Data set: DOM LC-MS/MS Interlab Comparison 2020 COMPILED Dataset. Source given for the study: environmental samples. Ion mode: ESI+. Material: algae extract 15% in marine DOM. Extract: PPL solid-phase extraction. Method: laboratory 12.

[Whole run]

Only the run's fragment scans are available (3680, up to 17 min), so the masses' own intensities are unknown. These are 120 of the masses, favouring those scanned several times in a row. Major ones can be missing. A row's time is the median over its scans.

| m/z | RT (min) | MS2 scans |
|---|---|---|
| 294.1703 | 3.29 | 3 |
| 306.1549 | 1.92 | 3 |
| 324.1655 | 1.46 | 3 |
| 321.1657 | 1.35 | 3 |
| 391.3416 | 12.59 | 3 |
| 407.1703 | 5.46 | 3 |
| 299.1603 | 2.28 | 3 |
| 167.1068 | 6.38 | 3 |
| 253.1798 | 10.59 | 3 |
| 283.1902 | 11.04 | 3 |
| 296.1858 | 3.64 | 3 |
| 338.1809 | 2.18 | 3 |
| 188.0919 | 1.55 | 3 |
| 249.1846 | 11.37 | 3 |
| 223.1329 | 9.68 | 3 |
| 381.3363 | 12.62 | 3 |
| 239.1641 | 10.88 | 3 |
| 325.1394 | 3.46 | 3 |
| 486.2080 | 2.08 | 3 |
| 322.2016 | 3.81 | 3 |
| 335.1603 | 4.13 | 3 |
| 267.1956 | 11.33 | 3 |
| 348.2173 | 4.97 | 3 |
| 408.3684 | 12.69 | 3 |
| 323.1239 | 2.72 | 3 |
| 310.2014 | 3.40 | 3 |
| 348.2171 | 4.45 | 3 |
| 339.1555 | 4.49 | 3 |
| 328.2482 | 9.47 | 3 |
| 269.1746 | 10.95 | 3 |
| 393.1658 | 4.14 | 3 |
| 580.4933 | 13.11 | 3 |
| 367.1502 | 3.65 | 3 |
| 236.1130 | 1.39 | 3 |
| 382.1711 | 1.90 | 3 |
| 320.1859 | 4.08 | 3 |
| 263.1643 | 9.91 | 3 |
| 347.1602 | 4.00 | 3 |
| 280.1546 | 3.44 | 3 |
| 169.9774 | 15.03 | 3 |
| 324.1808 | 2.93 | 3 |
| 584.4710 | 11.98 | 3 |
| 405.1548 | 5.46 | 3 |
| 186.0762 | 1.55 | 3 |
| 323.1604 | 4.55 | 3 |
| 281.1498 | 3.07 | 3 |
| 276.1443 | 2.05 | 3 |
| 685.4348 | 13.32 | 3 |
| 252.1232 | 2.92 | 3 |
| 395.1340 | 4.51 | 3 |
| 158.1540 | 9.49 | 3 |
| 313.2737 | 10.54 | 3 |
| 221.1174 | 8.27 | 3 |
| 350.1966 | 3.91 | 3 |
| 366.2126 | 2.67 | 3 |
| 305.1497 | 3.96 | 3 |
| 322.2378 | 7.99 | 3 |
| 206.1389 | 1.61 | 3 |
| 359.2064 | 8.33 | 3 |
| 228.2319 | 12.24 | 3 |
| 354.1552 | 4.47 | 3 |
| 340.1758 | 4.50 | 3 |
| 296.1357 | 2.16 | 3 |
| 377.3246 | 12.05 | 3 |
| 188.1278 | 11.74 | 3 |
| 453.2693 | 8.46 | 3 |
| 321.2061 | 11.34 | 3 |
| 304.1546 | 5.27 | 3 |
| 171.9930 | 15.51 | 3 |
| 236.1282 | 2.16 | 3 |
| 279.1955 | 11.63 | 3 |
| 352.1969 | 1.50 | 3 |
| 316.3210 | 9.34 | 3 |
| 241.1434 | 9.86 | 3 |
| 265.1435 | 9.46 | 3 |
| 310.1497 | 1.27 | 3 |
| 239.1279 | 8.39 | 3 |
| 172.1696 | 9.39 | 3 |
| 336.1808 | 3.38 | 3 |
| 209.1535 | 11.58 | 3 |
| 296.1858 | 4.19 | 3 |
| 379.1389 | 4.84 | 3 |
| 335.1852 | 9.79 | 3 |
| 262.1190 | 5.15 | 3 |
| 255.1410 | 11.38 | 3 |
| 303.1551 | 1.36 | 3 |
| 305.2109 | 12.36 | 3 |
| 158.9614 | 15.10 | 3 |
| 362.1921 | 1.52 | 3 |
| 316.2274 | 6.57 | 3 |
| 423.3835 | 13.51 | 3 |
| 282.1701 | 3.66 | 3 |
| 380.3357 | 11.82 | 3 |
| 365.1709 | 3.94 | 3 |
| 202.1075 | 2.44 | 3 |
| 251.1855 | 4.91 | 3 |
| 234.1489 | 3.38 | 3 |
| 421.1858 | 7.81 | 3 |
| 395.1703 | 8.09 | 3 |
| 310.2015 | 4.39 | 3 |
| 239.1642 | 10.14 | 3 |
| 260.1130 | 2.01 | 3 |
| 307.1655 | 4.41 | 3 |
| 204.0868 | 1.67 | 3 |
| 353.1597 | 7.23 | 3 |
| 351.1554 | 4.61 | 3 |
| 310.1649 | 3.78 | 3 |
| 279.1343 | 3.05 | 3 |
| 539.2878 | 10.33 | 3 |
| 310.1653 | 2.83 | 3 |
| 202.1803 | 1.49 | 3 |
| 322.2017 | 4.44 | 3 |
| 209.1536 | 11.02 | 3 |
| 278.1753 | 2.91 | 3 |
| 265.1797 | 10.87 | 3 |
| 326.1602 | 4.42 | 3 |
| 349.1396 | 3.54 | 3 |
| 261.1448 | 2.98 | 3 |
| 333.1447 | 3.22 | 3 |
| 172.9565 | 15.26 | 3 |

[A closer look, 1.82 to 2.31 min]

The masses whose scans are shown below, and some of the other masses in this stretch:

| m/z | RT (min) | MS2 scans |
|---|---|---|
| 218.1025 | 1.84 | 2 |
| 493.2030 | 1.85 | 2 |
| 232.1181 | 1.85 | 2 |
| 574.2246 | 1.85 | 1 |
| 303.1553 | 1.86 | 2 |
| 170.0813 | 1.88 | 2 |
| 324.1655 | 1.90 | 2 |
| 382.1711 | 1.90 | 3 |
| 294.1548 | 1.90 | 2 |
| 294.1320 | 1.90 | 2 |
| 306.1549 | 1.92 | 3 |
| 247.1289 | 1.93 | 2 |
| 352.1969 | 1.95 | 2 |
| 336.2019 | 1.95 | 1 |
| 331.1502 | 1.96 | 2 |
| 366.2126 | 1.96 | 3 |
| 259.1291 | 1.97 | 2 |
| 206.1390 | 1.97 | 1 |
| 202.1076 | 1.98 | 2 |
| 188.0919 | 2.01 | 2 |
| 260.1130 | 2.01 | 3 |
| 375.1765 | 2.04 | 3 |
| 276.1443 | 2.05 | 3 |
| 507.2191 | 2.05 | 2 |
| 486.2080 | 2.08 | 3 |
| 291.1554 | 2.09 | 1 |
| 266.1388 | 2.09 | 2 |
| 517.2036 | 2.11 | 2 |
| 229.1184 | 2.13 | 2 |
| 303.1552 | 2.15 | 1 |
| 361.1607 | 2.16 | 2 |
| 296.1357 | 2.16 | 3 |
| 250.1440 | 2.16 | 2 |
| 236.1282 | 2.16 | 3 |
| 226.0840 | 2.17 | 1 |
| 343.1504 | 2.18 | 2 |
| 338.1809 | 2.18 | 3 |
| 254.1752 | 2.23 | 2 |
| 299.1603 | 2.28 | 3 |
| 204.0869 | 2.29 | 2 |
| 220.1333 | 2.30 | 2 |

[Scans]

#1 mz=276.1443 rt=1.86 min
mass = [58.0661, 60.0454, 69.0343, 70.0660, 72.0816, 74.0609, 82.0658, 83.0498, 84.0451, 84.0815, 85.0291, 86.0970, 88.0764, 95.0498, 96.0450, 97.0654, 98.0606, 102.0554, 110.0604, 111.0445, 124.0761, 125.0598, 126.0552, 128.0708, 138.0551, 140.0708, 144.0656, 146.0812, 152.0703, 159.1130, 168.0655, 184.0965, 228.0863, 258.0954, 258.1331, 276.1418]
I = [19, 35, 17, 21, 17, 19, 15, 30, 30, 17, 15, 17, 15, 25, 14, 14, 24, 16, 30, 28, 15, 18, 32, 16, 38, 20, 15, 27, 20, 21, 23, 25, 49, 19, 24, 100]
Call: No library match. Formula: undetermined. Low-mass fragments fit 159.1130 C7H15N2O2+, 146.0812 C6H12NO3+, 144.0656 C6H10NO3+, 140.0708 C7H10NO2+, 128.0708 C6H10NO2+, 126.0552 C6H8NO2+, 125.0598 C7H9O2+, 124.0761 C7H10NO+, 111.0445 C6H7O2+, 110.0604 C6H8NO+, 102.0554 C4H8NO2+, 98.0606 C5H8NO+, 97.0654 C6H9O+, 96.0450 C5H6NO+, 95.0498 C6H7O+, 88.0764 C4H10NO+, 86.0970 C5H12N+, 85.0291 C4H5O2+, 84.0815 C5H10N+, 84.0451 C4H6NO+, 83.0498 C5H7O+, 82.0658 C5H8N+, 74.0609 C3H8NO+, 72.0816 C4H10N+, 69.0343 C4H5O+. Possible markers: 86.0970 (leucine or isoleucine immonium), 84.0815 (lysine or pipecolate immonium), 84.0451 (glutamate or glutamine fragment).

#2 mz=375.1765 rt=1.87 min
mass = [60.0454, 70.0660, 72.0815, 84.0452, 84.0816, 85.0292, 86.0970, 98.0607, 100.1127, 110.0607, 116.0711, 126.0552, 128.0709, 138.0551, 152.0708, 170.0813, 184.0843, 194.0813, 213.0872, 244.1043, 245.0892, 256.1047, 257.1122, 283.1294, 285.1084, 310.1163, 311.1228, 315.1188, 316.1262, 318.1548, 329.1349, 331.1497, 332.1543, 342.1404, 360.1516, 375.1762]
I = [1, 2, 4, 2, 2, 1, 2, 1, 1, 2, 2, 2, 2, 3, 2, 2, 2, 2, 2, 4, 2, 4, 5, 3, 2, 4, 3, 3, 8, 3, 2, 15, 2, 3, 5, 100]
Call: C16H27N2O8+; most likely C16H26N2O8 as [M+H]+. No structure assigned.
Peak formulas, by exact mass:
m/z 375.1762 precursor
m/z 331.1497 C14H23N2O7+ loss of C2H4O
m/z 329.1349 C14H21N2O7+ loss of C2H6O
m/z 318.1548 C14H24NO7+ loss of C2H3NO
m/z 315.1188 C13H19N2O7+ loss of C3H8O
m/z 310.1163 C14H18N2O6+•
m/z 285.1084 C12H17N2O6+ loss of C4H10O2
m/z 283.1294 C13H19N2O5+ loss of C3H8O3
m/z 245.0892 C10H15NO6+•
m/z 244.1043 C7H18NO8+ loss of C9H9N
m/z 213.0872 C9H13N2O4+ loss of C7H14O4
m/z 194.0813 C10H12NO3+ loss of C6H15NO5
m/z 184.0843 C8H12N2O3+•
m/z 170.0813 C8H12NO3+
m/z 152.0708 C8H10NO2+
m/z 138.0551 C7H8NO2+
m/z 128.0709 C6H10NO2+
m/z 126.0552 C6H8NO2+
m/z 116.0711 C5H10NO2+
m/z 110.0607 C6H8NO+
m/z 100.1127 C6H14N+
m/z 98.0607 C5H8NO+
m/z 86.0970 C5H12N+
m/z 85.0292 C4H5O2+
m/z 84.0816 C5H10N+
m/z 84.0452 C4H6NO+
m/z 72.0815 C4H10N+
m/z 70.0660 C4H8N+
m/z 60.0454 C2H6NO+

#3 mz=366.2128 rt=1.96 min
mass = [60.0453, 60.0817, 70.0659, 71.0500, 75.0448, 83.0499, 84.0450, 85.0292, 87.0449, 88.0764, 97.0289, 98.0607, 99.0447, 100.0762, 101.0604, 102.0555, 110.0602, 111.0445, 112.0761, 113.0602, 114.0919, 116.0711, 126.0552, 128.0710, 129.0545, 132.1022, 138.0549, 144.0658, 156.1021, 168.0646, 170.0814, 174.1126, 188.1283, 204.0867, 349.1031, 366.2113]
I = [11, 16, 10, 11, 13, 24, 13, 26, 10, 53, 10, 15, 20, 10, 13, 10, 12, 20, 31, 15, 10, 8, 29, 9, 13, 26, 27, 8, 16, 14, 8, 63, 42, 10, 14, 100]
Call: C16H32NO8+; most likely C16H31NO8 as [M+H]+. No structure assigned.
Peak formulas, by exact mass:
m/z 366.2113 precursor
m/z 204.0867 C8H14NO5+ loss of C8H18O3
m/z 188.1283 C9H18NO3+ loss of C7H14O5
m/z 174.1126 C8H16NO3+ loss of C8H16O5
m/z 170.0814 C8H12NO3+
m/z 156.1021 C8H14NO2+
m/z 144.0658 C6H10NO3+
m/z 138.0549 C7H8NO2+
m/z 132.1022 C6H14NO2+
m/z 129.0545 C6H9O3+
m/z 128.0710 C6H10NO2+
m/z 126.0552 C6H8NO2+
m/z 116.0711 C5H10NO2+
m/z 114.0919 C6H12NO+
m/z 113.0602 C6H9O2+
m/z 112.0761 C6H10NO+
m/z 111.0445 C6H7O2+
m/z 110.0602 C6H8NO+
m/z 102.0555 C4H8NO2+
m/z 101.0604 C5H9O2+
m/z 100.0762 C5H10NO+
m/z 99.0447 C5H7O2+
m/z 98.0607 C5H8NO+
m/z 97.0289 C5H5O2+
m/z 88.0764 C4H10NO+
m/z 87.0449 C4H7O2+
m/z 85.0292 C4H5O2+
m/z 84.0450 C4H6NO+
m/z 83.0499 C5H7O+
m/z 75.0448 C3H7O2+
m/z 71.0500 C4H7O+
m/z 70.0659 C4H8N+
m/z 60.0817 C3H10N+
m/z 60.0453 C2H6NO+

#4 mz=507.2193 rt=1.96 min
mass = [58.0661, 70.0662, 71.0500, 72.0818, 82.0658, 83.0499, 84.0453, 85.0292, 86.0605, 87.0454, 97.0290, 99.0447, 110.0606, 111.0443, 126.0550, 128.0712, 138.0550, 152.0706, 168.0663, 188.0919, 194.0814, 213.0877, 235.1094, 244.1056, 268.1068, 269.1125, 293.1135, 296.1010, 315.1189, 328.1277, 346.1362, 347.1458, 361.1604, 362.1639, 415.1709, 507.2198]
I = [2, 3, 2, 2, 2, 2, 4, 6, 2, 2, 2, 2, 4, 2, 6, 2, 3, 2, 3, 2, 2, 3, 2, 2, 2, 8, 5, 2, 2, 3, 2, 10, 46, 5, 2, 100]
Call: Best ion formula, uncertain: C21H35N2O12+.
Peak formulas, by exact mass:
m/z 507.2198 precursor
m/z 361.1604 C15H25N2O8+ loss of C6H10O4
m/z 347.1458 C14H23N2O8+ loss of C7H12O4
m/z 346.1362 C11H24NO11+ loss of C10H11NO
m/z 315.1189 C13H19N2O7+ loss of C8H16O5
m/z 235.1094 C12H15N2O3+
m/z 213.0877 C9H13N2O4+
m/z 168.0663 C8H10NO3+
m/z 152.0706 C8H10NO2+
m/z 138.0550 C7H8NO2+
m/z 126.0550 C6H8NO2+
m/z 111.0443 C6H7O2+
m/z 110.0606 C6H8NO+
m/z 97.0290 C5H5O2+
m/z 86.0605 C4H8NO+
m/z 85.0292 C4H5O2+
m/z 84.0453 C4H6NO+
m/z 83.0499 C5H7O+
m/z 82.0658 C5H8N+
m/z 72.0818 C4H10N+
m/z 71.0500 C4H7O+
m/z 70.0662 C4H8N+
m/z 58.0661 C3H8N+

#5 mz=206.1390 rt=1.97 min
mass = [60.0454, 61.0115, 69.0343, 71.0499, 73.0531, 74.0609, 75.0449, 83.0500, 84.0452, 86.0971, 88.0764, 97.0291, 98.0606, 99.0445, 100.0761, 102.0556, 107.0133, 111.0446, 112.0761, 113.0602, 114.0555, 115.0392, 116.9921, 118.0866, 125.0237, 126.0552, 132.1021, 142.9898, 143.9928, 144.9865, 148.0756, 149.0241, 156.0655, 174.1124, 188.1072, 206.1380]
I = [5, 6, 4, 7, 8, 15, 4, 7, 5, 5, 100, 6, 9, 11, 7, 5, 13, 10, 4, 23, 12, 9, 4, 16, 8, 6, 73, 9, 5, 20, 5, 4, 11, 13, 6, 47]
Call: C9H20NO4+; most likely C9H19NO4 as [M+H]+. No structure assigned.
Peak formulas, by exact mass:
m/z 206.1380 precursor
m/z 174.1124 C8H16NO3+ loss of CH4O
m/z 132.1021 C6H14NO2+ loss of C3H6O2
m/z 126.0552 C6H8NO2+
m/z 118.0866 C5H12NO2+ loss of C4H8O2
m/z 113.0602 C6H9O2+
m/z 112.0761 C6H10NO+
m/z 111.0446 C6H7O2+
m/z 102.0556 C4H8NO2+ loss of C5H12O2
m/z 100.0761 C5H10NO+ loss of C4H10O3
m/z 99.0445 C5H7O2+
m/z 98.0606 C5H8NO+
m/z 97.0291 C5H5O2+
m/z 88.0764 C4H10NO+ loss of C5H10O3
m/z 86.0971 C5H12N+ loss of C4H8O4
m/z 84.0452 C4H6NO+
m/z 83.0500 C5H7O+
m/z 75.0449 C3H7O2+ loss of C6H13NO2
m/z 74.0609 C3H8NO+ loss of C6H12O3
m/z 71.0499 C4H7O+ loss of C5H13NO3
m/z 69.0343 C4H5O+
m/z 60.0454 C2H6NO+ loss of C7H14O3

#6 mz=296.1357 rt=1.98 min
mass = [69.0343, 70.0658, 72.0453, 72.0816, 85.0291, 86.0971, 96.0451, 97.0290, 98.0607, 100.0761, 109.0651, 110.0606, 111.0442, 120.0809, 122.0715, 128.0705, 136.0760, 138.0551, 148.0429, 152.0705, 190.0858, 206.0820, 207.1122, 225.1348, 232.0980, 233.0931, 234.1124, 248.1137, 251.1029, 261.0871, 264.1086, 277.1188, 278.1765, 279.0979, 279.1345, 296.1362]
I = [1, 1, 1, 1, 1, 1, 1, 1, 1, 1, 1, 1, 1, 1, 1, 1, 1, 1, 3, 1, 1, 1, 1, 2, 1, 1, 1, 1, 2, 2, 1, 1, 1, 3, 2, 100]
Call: Best ion formula, uncertain: C12H18N5O4+. The call may need more than this one scan.
Peak formulas, by exact mass:
m/z 296.1362 precursor
m/z 279.1345 C12H17N5O3+•
m/z 277.1188 C12H15N5O3+•
m/z 234.1124 C11H14N4O2+•
m/z 225.1348 C10H17N4O2+ loss of C2HNO2
m/z 207.1122 C9H13N5O+•
m/z 190.0858 C9H10N4O+•
m/z 152.0705 C8H10NO2+ loss of C4H8N4O2
m/z 138.0551 C7H8NO2+ loss of C5H10N4O2
m/z 136.0760 C8H10NO+ loss of C4H8N4O3
m/z 128.0705 C6H10NO2+ loss of C6H8N4O2
m/z 122.0715 C6H8N3+ loss of C6H10N2O4
m/z 120.0809 C8H10N+ loss of C4H8N4O4
m/z 111.0442 C6H7O2+ loss of C6H11N5O2
m/z 110.0606 C6H8NO+ loss of C6H10N4O3
m/z 109.0651 C7H9O+ loss of C5H9N5O3
m/z 100.0761 C5H10NO+ loss of C7H8N4O3
m/z 98.0607 C5H8NO+ loss of C7H10N4O3
m/z 97.0290 C5H5O2+ loss of C7H13N5O2
m/z 96.0451 C5H6NO+
m/z 86.0971 C5H12N+
m/z 85.0291 C4H5O2+
m/z 72.0816 C4H10N+
m/z 72.0453 C3H6NO+
m/z 70.0658 C4H8N+
m/z 69.0343 C4H5O+
Chance of each structure for C12H17N5O4 [M+H]+:
23% N6,N6-Dimethyladenosine, CN(C)c1ncnc2c1ncn2C1OC(CO)C(O)C1O
77% something else

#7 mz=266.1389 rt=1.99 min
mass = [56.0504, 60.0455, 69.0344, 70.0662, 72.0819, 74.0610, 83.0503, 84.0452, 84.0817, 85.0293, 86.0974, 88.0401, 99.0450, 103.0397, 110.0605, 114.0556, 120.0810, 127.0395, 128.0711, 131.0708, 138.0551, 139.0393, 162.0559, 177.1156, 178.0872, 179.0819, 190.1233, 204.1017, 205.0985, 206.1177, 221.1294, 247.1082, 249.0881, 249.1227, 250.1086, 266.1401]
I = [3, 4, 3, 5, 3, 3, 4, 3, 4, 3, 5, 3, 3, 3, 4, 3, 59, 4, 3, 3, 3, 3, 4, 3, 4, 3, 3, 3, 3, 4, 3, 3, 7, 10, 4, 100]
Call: The ion is C14H20NO4+.
Peak formulas, by exact mass:
m/z 266.1401 precursor
m/z 250.1086 C13H16NO4+ loss of CH4
m/z 206.1177 C12H16NO2+ loss of C2H4O2
m/z 204.1017 C12H14NO2+ loss of C2H6O2
m/z 190.1233 C12H16NO+ loss of C2H4O3
m/z 178.0872 C10H12NO2+ loss of C4H8O2
m/z 162.0559 C9H8NO2+ loss of C5H12O2
m/z 139.0393 C7H7O3+ loss of C7H13NO
m/z 138.0551 C7H8NO2+ loss of C7H12O2
m/z 131.0708 C6H11O3+ loss of C8H9NO
m/z 128.0711 C6H10NO2+ loss of C8H10O2
m/z 127.0395 C6H7O3+ loss of C8H13NO
m/z 120.0810 C8H10N+ loss of C6H10O4
m/z 114.0556 C5H8NO2+ loss of C9H12O2
m/z 110.0605 C6H8NO+ loss of C8H12O3
m/z 103.0397 C4H7O3+ loss of C10H13NO
m/z 99.0450 C5H7O2+ loss of C9H13NO2
m/z 88.0401 C3H6NO2+ loss of C11H14O2
m/z 86.0974 C5H12N+ loss of C9H8O4
m/z 85.0293 C4H5O2+ loss of C10H15NO2
m/z 84.0817 C5H10N+ loss of C9H10O4
m/z 84.0452 C4H6NO+ loss of C10H14O3
m/z 83.0503 C5H7O+ loss of C9H13NO3
m/z 74.0610 C3H8NO+ loss of C11H12O3
m/z 72.0819 C4H10N+ loss of C10H10O4
m/z 70.0662 C4H8N+ loss of C10H12O4
m/z 69.0344 C4H5O+ loss of C10H15NO3
m/z 60.0455 C2H6NO+
m/z 56.0504 C3H6N+

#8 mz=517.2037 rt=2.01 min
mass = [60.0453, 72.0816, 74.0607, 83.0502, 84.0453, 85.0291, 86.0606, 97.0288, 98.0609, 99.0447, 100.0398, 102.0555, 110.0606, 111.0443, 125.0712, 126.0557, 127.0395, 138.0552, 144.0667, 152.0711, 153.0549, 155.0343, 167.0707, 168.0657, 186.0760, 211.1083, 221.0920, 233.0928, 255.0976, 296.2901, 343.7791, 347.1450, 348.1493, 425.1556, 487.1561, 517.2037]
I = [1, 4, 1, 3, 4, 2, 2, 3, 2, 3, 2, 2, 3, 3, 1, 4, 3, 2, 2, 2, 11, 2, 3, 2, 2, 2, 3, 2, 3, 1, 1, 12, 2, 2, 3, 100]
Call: C22H33N2O12+; most likely C22H32N2O12 as [M+H]+. No structure assigned. A better scan would help confirm this.
Peak formulas, by exact mass:
m/z 517.2037 precursor
m/z 487.1561 C20H27N2O12+ loss of C2H6
m/z 425.1556 C19H25N2O9+ loss of C3H8O3
m/z 347.1450 C14H23N2O8+ loss of C8H10O4
m/z 255.0976 C11H15N2O5+
m/z 233.0928 C12H13N2O3+
m/z 221.0920 C11H13N2O3+
m/z 211.1083 C10H15N2O3+
m/z 186.0760 C8H12NO4+
m/z 168.0657 C8H10NO3+
m/z 167.0707 C9H11O3+
m/z 155.0343 C7H7O4+
m/z 153.0549 C8H9O3+
m/z 152.0711 C8H10NO2+
m/z 144.0667 C6H10NO3+
m/z 138.0552 C7H8NO2+
m/z 127.0395 C6H7O3+
m/z 126.0557 C6H8NO2+
m/z 125.0712 C6H9N2O+
m/z 111.0443 C6H7O2+
m/z 110.0606 C6H8NO+
m/z 102.0555 C4H8NO2+
m/z 100.0398 C4H6NO2+
m/z 99.0447 C5H7O2+
m/z 98.0609 C5H8NO+
m/z 97.0288 C5H5O2+
m/z 86.0606 C4H8NO+
m/z 85.0291 C4H5O2+
m/z 84.0453 C4H6NO+
m/z 83.0502 C5H7O+
m/z 74.0607 C3H8NO+
m/z 72.0816 C4H10N+
m/z 60.0453 C2H6NO+

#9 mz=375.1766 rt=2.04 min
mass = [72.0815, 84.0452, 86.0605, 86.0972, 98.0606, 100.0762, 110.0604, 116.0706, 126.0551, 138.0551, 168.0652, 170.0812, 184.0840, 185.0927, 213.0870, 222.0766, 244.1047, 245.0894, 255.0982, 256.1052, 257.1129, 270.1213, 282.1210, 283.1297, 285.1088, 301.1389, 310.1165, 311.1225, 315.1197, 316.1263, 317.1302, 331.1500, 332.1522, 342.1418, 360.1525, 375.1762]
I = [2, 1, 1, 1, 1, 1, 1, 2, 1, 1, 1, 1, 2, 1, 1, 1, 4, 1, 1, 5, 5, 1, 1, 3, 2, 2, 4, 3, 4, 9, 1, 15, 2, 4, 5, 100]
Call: C16H27N2O8+; most likely C16H26N2O8 as [M+H]+. No structure assigned.
Peak formulas, by exact mass:
m/z 375.1762 precursor
m/z 360.1525 C15H24N2O8+•
m/z 331.1500 C14H23N2O7+ loss of C2H4O
m/z 315.1197 C13H19N2O7+ loss of C3H8O
m/z 310.1165 C14H18N2O6+•
m/z 285.1088 C12H17N2O6+ loss of C4H10O2
m/z 283.1297 C13H19N2O5+ loss of C3H8O3
m/z 256.1052 C11H16N2O5+•
m/z 255.0982 C11H15N2O5+ loss of C5H12O3
m/z 213.0870 C9H13N2O4+ loss of C7H14O4
m/z 185.0927 C8H13N2O3+ loss of C8H14O5
m/z 184.0840 C8H12N2O3+•
m/z 170.0812 C8H12NO3+
m/z 168.0652 C8H10NO3+
m/z 138.0551 C7H8NO2+
m/z 126.0551 C6H8NO2+
m/z 116.0706 C5H10NO2+
m/z 110.0604 C6H8NO+
m/z 100.0762 C5H10NO+
m/z 98.0606 C5H8NO+
m/z 86.0972 C5H12N+
m/z 86.0605 C4H8NO+
m/z 84.0452 C4H6NO+
m/z 72.0815 C4H10N+

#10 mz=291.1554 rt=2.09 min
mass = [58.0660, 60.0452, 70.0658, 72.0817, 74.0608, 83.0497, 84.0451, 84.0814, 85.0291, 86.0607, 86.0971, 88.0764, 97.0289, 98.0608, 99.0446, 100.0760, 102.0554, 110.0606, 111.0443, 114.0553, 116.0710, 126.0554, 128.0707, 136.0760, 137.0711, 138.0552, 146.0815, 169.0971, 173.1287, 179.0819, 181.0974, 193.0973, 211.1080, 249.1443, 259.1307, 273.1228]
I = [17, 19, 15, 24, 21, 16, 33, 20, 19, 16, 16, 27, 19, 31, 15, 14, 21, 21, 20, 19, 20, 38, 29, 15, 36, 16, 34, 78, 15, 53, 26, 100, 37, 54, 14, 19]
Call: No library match. Formula: undetermined. Precursor loses CH4O to 259.1307, C8H13NO5 to 88.0764. Low-mass fragments fit 173.1287 C8H17N2O2+, 146.0815 C6H12NO3+, 128.0707 C6H10NO2+, 126.0554 C6H8NO2+, 116.0710 C5H10NO2+, 114.0553 C5H8NO2+, 111.0443 C6H7O2+, 110.0606 C6H8NO+, 102.0554 C4H8NO2+, 100.0760 C5H10NO+, 99.0446 C5H7O2+, 98.0608 C5H8NO+, 97.0289 C5H5O2+, 88.0764 C4H10NO+, 86.0971 C5H12N+, 86.0607 C4H8NO+, 85.0291 C4H5O2+, 84.0814 C5H10N+, 84.0451 C4H6NO+, 83.0497 C5H7O+, 74.0608 C3H8NO+, 70.0658 C4H8N+. Possible markers: 86.0971 (leucine or isoleucine immonium), 84.0814 (lysine or pipecolate immonium), 84.0451 (glutamate or glutamine fragment).

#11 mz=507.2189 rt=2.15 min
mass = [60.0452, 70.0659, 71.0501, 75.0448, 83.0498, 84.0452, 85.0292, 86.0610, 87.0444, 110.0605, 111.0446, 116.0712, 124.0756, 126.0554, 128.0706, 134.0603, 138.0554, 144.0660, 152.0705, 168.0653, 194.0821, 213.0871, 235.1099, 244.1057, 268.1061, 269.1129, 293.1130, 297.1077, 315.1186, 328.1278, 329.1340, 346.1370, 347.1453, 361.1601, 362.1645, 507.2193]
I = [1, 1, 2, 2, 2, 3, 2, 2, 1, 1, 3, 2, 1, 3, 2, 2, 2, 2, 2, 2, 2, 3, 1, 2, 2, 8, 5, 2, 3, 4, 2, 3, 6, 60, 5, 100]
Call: Best ion formula, uncertain: C21H35N2O12+.
Peak formulas, by exact mass:
m/z 507.2193 precursor
m/z 347.1453 C14H23N2O8+ loss of C7H12O4
m/z 315.1186 C13H19N2O7+ loss of C8H16O5
m/z 213.0871 C9H13N2O4+
m/z 126.0554 C6H8NO2+
m/z 111.0446 C6H7O2+
m/z 84.0452 C4H6NO+

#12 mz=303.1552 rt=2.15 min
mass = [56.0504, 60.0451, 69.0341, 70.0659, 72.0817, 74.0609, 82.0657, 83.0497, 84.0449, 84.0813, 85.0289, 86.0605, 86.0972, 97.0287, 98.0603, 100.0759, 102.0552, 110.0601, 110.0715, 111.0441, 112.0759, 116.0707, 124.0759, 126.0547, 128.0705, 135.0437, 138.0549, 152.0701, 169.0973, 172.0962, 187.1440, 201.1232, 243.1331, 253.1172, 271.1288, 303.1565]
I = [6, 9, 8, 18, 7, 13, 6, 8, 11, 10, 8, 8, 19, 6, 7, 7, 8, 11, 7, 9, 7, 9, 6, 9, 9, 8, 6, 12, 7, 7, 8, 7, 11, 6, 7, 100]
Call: Best ion formula, uncertain: C13H23N2O6+. This ion alone may not settle the call.
Peak formulas, by exact mass:
m/z 303.1565 precursor
m/z 271.1288 C12H19N2O5+ loss of CH4O
m/z 201.1232 C9H17N2O3+ loss of C4H6O3
m/z 187.1440 C9H19N2O2+ loss of C4H4O4
m/z 169.0973 C8H13N2O2+ loss of C5H10O4
m/z 138.0549 C7H8NO2+ loss of C6H15NO4
m/z 135.0437 C8H7O2+
m/z 128.0705 C6H10NO2+ loss of C7H13NO4
m/z 126.0547 C6H8NO2+ loss of C7H15NO4
m/z 124.0759 C7H10NO+ loss of C6H13NO5
m/z 116.0707 C5H10NO2+ loss of C8H13NO4
m/z 112.0759 C6H10NO+ loss of C7H13NO5
m/z 111.0441 C6H7O2+ loss of C7H16N2O4
m/z 110.0601 C6H8NO+ loss of C7H15NO5
m/z 102.0552 C4H8NO2+
m/z 100.0759 C5H10NO+
m/z 98.0603 C5H8NO+
m/z 97.0287 C5H5O2+
m/z 86.0972 C5H12N+
m/z 86.0605 C4H8NO+
m/z 85.0289 C4H5O2+
m/z 84.0813 C5H10N+
m/z 84.0449 C4H6NO+
m/z 83.0497 C5H7O+
m/z 82.0657 C5H8N+
m/z 74.0609 C3H8NO+
m/z 72.0817 C4H10N+
m/z 70.0659 C4H8N+
m/z 69.0341 C4H5O+
m/z 60.0451 C2H6NO+
m/z 56.0504 C3H6N+

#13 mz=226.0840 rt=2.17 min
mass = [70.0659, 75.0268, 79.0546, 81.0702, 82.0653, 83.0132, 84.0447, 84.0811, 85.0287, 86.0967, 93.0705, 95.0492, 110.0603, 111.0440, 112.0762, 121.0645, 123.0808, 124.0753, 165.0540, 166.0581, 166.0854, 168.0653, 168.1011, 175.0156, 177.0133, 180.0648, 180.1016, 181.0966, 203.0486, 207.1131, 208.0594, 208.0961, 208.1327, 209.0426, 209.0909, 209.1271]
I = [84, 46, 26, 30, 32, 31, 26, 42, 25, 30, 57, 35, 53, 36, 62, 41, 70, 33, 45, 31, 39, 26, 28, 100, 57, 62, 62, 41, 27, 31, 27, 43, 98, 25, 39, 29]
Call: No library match. Formula: undetermined. Low-mass fragments fit 112.0762 C6H10NO+, 110.0603 C6H8NO+, 95.0492 C6H7O+, 93.0705 C7H9+, 86.0967 C5H12N+, 85.0287 C4H5O2+, 84.0811 C5H10N+, 84.0447 C4H6NO+, 83.0132 C4H3O2+, 82.0653 C5H8N+, 81.0702 C6H9+, 79.0546 C6H7+, 70.0659 C4H8N+. Possible markers: 86.0967 (leucine or isoleucine immonium), 84.0811 (lysine or pipecolate immonium), 84.0447 (glutamate or glutamine fragment).

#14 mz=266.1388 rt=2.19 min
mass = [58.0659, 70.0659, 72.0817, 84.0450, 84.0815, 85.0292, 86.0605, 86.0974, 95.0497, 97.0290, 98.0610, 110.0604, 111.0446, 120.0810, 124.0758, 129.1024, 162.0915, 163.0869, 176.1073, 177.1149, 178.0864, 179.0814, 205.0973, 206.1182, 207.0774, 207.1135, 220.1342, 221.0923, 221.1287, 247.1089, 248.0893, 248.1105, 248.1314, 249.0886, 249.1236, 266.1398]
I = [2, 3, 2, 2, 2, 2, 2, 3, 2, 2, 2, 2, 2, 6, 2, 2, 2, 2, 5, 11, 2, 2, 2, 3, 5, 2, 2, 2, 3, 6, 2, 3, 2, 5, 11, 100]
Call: Best ion formula, uncertain: C14H20NO4+.
Peak formulas, by exact mass:
m/z 266.1398 precursor
m/z 220.1342 C13H18NO2+ loss of CH2O2
m/z 206.1182 C12H16NO2+ loss of C2H4O2
m/z 178.0864 C10H12NO2+ loss of C4H8O2
m/z 176.1073 C11H14NO+ loss of C3H6O3
m/z 162.0915 C10H12NO+ loss of C4H8O3
m/z 124.0758 C7H10NO+ loss of C7H10O3
m/z 120.0810 C8H10N+ loss of C6H10O4
m/z 111.0446 C6H7O2+ loss of C8H13NO2
m/z 110.0604 C6H8NO+ loss of C8H12O3
m/z 98.0610 C5H8NO+ loss of C9H12O3
m/z 97.0290 C5H5O2+ loss of C9H15NO2
m/z 95.0497 C6H7O+ loss of C8H13NO3
m/z 86.0974 C5H12N+ loss of C9H8O4
m/z 86.0605 C4H8NO+ loss of C10H12O3
m/z 85.0292 C4H5O2+ loss of C10H15NO2
m/z 84.0815 C5H10N+ loss of C9H10O4
m/z 84.0450 C4H6NO+ loss of C10H14O3
m/z 72.0817 C4H10N+ loss of C10H10O4
m/z 70.0659 C4H8N+ loss of C10H12O4
m/z 58.0659 C3H8N+

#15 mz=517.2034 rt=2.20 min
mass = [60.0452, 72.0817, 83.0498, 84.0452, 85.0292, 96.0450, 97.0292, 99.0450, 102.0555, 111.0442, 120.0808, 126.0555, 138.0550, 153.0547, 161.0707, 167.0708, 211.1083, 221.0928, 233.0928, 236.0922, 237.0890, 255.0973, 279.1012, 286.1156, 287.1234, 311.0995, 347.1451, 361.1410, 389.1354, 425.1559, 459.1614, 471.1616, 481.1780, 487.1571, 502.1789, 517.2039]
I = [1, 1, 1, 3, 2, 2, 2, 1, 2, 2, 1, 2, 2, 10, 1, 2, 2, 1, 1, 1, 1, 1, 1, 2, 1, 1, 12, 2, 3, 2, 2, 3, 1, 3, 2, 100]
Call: C22H33N2O12+; most likely C22H32N2O12 as [M+H]+. No structure assigned.
Peak formulas, by exact mass:
m/z 517.2039 precursor
m/z 487.1571 C20H27N2O12+ loss of C2H6
m/z 471.1616 C20H27N2O11+ loss of C2H6O
m/z 459.1614 C19H27N2O11+ loss of C3H6O
m/z 425.1559 C19H25N2O9+ loss of C3H8O3
m/z 389.1354 C19H21N2O7+
m/z 347.1451 C14H23N2O8+ loss of C8H10O4
m/z 236.0922 C12H14NO4+
m/z 233.0928 C12H13N2O3+
m/z 221.0928 C11H13N2O3+
m/z 211.1083 C10H15N2O3+
m/z 167.0708 C9H11O3+
m/z 161.0707 C9H9N2O+
m/z 153.0547 C8H9O3+
m/z 138.0550 C7H8NO2+
m/z 126.0555 C6H8NO2+
m/z 120.0808 C8H10N+
m/z 111.0442 C6H7O2+
m/z 102.0555 C4H8NO2+
m/z 99.0450 C5H7O2+
m/z 97.0292 C5H5O2+
m/z 96.0450 C5H6NO+
m/z 85.0292 C4H5O2+
m/z 84.0452 C4H6NO+
m/z 83.0498 C5H7O+
m/z 72.0817 C4H10N+
m/z 60.0452 C2H6NO+
Chance of each structure for C22H32N2O12 [M+H]+:
12% COC1=C(NC(CCC(NC2=C(OC)C(=O)CC(O)(CO)C2)C(=O)O)C(=O)O)CC(O)(CO)CC1=O (in silico)
88% something else

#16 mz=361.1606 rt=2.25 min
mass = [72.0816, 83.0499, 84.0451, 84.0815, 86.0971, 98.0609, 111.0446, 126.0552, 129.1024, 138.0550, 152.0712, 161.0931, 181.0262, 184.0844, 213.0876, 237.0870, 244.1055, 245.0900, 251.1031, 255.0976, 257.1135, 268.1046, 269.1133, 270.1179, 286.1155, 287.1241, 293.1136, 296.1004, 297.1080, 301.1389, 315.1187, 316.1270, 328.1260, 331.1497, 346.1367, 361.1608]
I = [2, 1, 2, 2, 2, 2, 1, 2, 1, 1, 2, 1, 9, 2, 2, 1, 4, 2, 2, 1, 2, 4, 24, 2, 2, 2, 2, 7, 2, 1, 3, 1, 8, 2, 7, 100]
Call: C15H25N2O8+; most likely C15H24N2O8 as [M+H]+. No structure assigned.
Peak formulas, by exact mass:
m/z 361.1608 precursor
m/z 331.1497 C14H23N2O7+ loss of CH2O
m/z 315.1187 C13H19N2O7+ loss of C2H6O
m/z 297.1080 C13H17N2O6+
m/z 296.1004 C13H16N2O6+•
m/z 293.1136 C14H17N2O5+
m/z 287.1241 C12H19N2O6+ loss of C3H6O2
m/z 269.1133 C12H17N2O5+ loss of C3H8O3
m/z 257.1135 C11H17N2O5+ loss of C4H8O3
m/z 255.0976 C11H15N2O5+ loss of C4H10O3
m/z 251.1031 C12H15N2O4+
m/z 244.1055 C10H16N2O5+•
m/z 213.0876 C9H13N2O4+ loss of C6H12O4
m/z 161.0931 C6H13N2O3+
m/z 152.0712 C8H10NO2+
m/z 138.0550 C7H8NO2+
m/z 129.1024 C6H13N2O+
m/z 126.0552 C6H8NO2+
m/z 111.0446 C6H7O2+
m/z 98.0609 C5H8NO+
m/z 86.0971 C5H12N+
m/z 84.0815 C5H10N+
m/z 84.0451 C4H6NO+
m/z 83.0499 C5H7O+
m/z 72.0816 C4H10N+

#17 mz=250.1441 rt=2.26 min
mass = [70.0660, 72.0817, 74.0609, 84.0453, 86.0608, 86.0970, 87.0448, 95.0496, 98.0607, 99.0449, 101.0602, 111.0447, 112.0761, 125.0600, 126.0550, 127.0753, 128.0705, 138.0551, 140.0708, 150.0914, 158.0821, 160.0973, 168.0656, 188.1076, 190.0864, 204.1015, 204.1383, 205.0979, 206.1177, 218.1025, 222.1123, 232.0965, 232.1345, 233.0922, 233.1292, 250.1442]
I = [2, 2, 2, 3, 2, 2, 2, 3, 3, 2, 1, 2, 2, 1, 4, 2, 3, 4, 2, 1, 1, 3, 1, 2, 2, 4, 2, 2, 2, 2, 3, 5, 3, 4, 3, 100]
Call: Best ion formula, uncertain: C14H20NO3+.
Peak formulas, by exact mass:
m/z 250.1442 precursor
m/z 232.1345 C14H18NO2+ loss of H2O
m/z 222.1123 C12H16NO3+ loss of C2H4
m/z 206.1177 C12H16NO2+ loss of C2H4O
m/z 204.1383 C13H18NO+ loss of CH2O2
m/z 204.1015 C12H14NO2+ loss of C2H6O
m/z 190.0864 C11H12NO2+ loss of C3H8O
m/z 188.1076 C12H14NO+ loss of C2H6O2
m/z 168.0656 C8H10NO3+ loss of C6H10
m/z 160.0973 C7H14NO3+ loss of C7H6
m/z 158.0821 C7H12NO3+ loss of C7H8
m/z 150.0914 C9H12NO+ loss of C5H8O2
m/z 140.0708 C7H10NO2+ loss of C7H10O
m/z 138.0551 C7H8NO2+ loss of C7H12O
m/z 128.0705 C6H10NO2+ loss of C8H10O
m/z 127.0753 C7H11O2+ loss of C7H9NO
m/z 126.0550 C6H8NO2+ loss of C8H12O
m/z 125.0600 C7H9O2+ loss of C7H11NO
m/z 112.0761 C6H10NO+ loss of C8H10O2
m/z 111.0447 C6H7O2+ loss of C8H13NO
m/z 101.0602 C5H9O2+ loss of C9H11NO
m/z 99.0449 C5H7O2+ loss of C9H13NO
m/z 98.0607 C5H8NO+ loss of C9H12O2
m/z 95.0496 C6H7O+ loss of C8H13NO2
m/z 87.0448 C4H7O2+ loss of C10H13NO
m/z 86.0970 C5H12N+ loss of C9H8O3
m/z 86.0608 C4H8NO+ loss of C10H12O2
m/z 84.0453 C4H6NO+ loss of C10H14O2
m/z 74.0609 C3H8NO+ loss of C11H12O2
m/z 72.0817 C4H10N+ loss of C10H10O3
m/z 70.0660 C4H8N+ loss of C10H12O3

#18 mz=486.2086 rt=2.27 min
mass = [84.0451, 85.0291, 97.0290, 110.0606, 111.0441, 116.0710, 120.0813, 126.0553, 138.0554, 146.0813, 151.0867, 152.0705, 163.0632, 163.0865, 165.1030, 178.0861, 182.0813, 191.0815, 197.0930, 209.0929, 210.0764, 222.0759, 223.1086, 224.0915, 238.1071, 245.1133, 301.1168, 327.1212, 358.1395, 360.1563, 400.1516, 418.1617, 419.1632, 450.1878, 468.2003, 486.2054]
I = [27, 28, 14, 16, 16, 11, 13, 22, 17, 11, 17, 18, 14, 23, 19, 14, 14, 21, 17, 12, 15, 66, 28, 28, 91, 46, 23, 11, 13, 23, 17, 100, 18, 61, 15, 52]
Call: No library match. Formula: undetermined. Precursor loses H2O to 468.2003, 2 H2O to 450.1878. Low-mass fragments fit 165.1030 C9H13N2O+, 151.0867 C8H11N2O+, 146.0813 C6H12NO3+, 138.0554 C7H8NO2+, 126.0553 C6H8NO2+, 120.0813 C8H10N+, 116.0710 C5H10NO2+, 111.0441 C6H7O2+, 110.0606 C6H8NO+, 97.0290 C5H5O2+, 85.0291 C4H5O2+, 84.0451 C4H6NO+. Possible markers: 84.0451 (glutamate or glutamine fragment).

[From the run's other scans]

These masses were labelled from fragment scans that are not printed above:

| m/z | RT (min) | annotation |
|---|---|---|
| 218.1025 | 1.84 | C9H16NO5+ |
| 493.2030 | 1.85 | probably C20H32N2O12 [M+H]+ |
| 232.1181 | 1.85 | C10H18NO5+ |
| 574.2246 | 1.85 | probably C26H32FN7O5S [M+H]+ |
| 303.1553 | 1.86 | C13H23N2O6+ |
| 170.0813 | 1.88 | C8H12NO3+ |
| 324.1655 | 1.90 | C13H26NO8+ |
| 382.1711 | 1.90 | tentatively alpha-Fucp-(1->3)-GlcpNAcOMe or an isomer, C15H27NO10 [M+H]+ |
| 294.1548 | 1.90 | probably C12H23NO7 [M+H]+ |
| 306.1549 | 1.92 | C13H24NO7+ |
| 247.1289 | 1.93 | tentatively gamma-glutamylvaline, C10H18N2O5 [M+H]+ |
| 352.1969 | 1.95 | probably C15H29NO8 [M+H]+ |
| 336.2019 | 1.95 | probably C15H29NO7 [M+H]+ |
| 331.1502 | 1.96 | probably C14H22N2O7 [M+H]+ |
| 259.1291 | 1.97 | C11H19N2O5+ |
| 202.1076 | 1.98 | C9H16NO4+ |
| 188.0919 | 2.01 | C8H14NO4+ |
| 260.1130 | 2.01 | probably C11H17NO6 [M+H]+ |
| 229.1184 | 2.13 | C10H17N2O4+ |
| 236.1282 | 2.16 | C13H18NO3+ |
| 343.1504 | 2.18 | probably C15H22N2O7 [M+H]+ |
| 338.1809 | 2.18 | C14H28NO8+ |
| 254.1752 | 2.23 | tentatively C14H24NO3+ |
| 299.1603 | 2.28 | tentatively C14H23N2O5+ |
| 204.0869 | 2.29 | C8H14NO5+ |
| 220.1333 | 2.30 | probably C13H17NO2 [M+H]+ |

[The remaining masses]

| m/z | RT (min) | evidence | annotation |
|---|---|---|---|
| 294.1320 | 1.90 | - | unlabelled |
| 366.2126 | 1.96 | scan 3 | probably C16H31NO8 [M+H]+ |
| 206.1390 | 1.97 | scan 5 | probably C9H19NO4 [M+H]+ |
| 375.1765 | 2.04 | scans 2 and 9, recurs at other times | probably C16H26N2O8 [M+H]+ (perhaps background, or a peak's tail) |
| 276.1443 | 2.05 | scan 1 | unlabelled |
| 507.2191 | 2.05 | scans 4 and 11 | tentatively C21H35N2O12+ |
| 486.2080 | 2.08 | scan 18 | unlabelled |
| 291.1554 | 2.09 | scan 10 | unlabelled |
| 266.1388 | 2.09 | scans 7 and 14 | C14H20NO4+ |
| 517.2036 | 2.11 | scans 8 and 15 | probably C22H32N2O12 [M+H]+ |
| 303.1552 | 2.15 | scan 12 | tentatively C13H23N2O6+ |
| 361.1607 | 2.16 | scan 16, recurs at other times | probably C15H24N2O8 [M+H]+ (perhaps background, or a peak's tail) |
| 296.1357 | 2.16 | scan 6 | tentatively C12H18N5O4+ |
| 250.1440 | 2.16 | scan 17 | tentatively C14H20NO3+ |
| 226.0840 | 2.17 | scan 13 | unlabelled |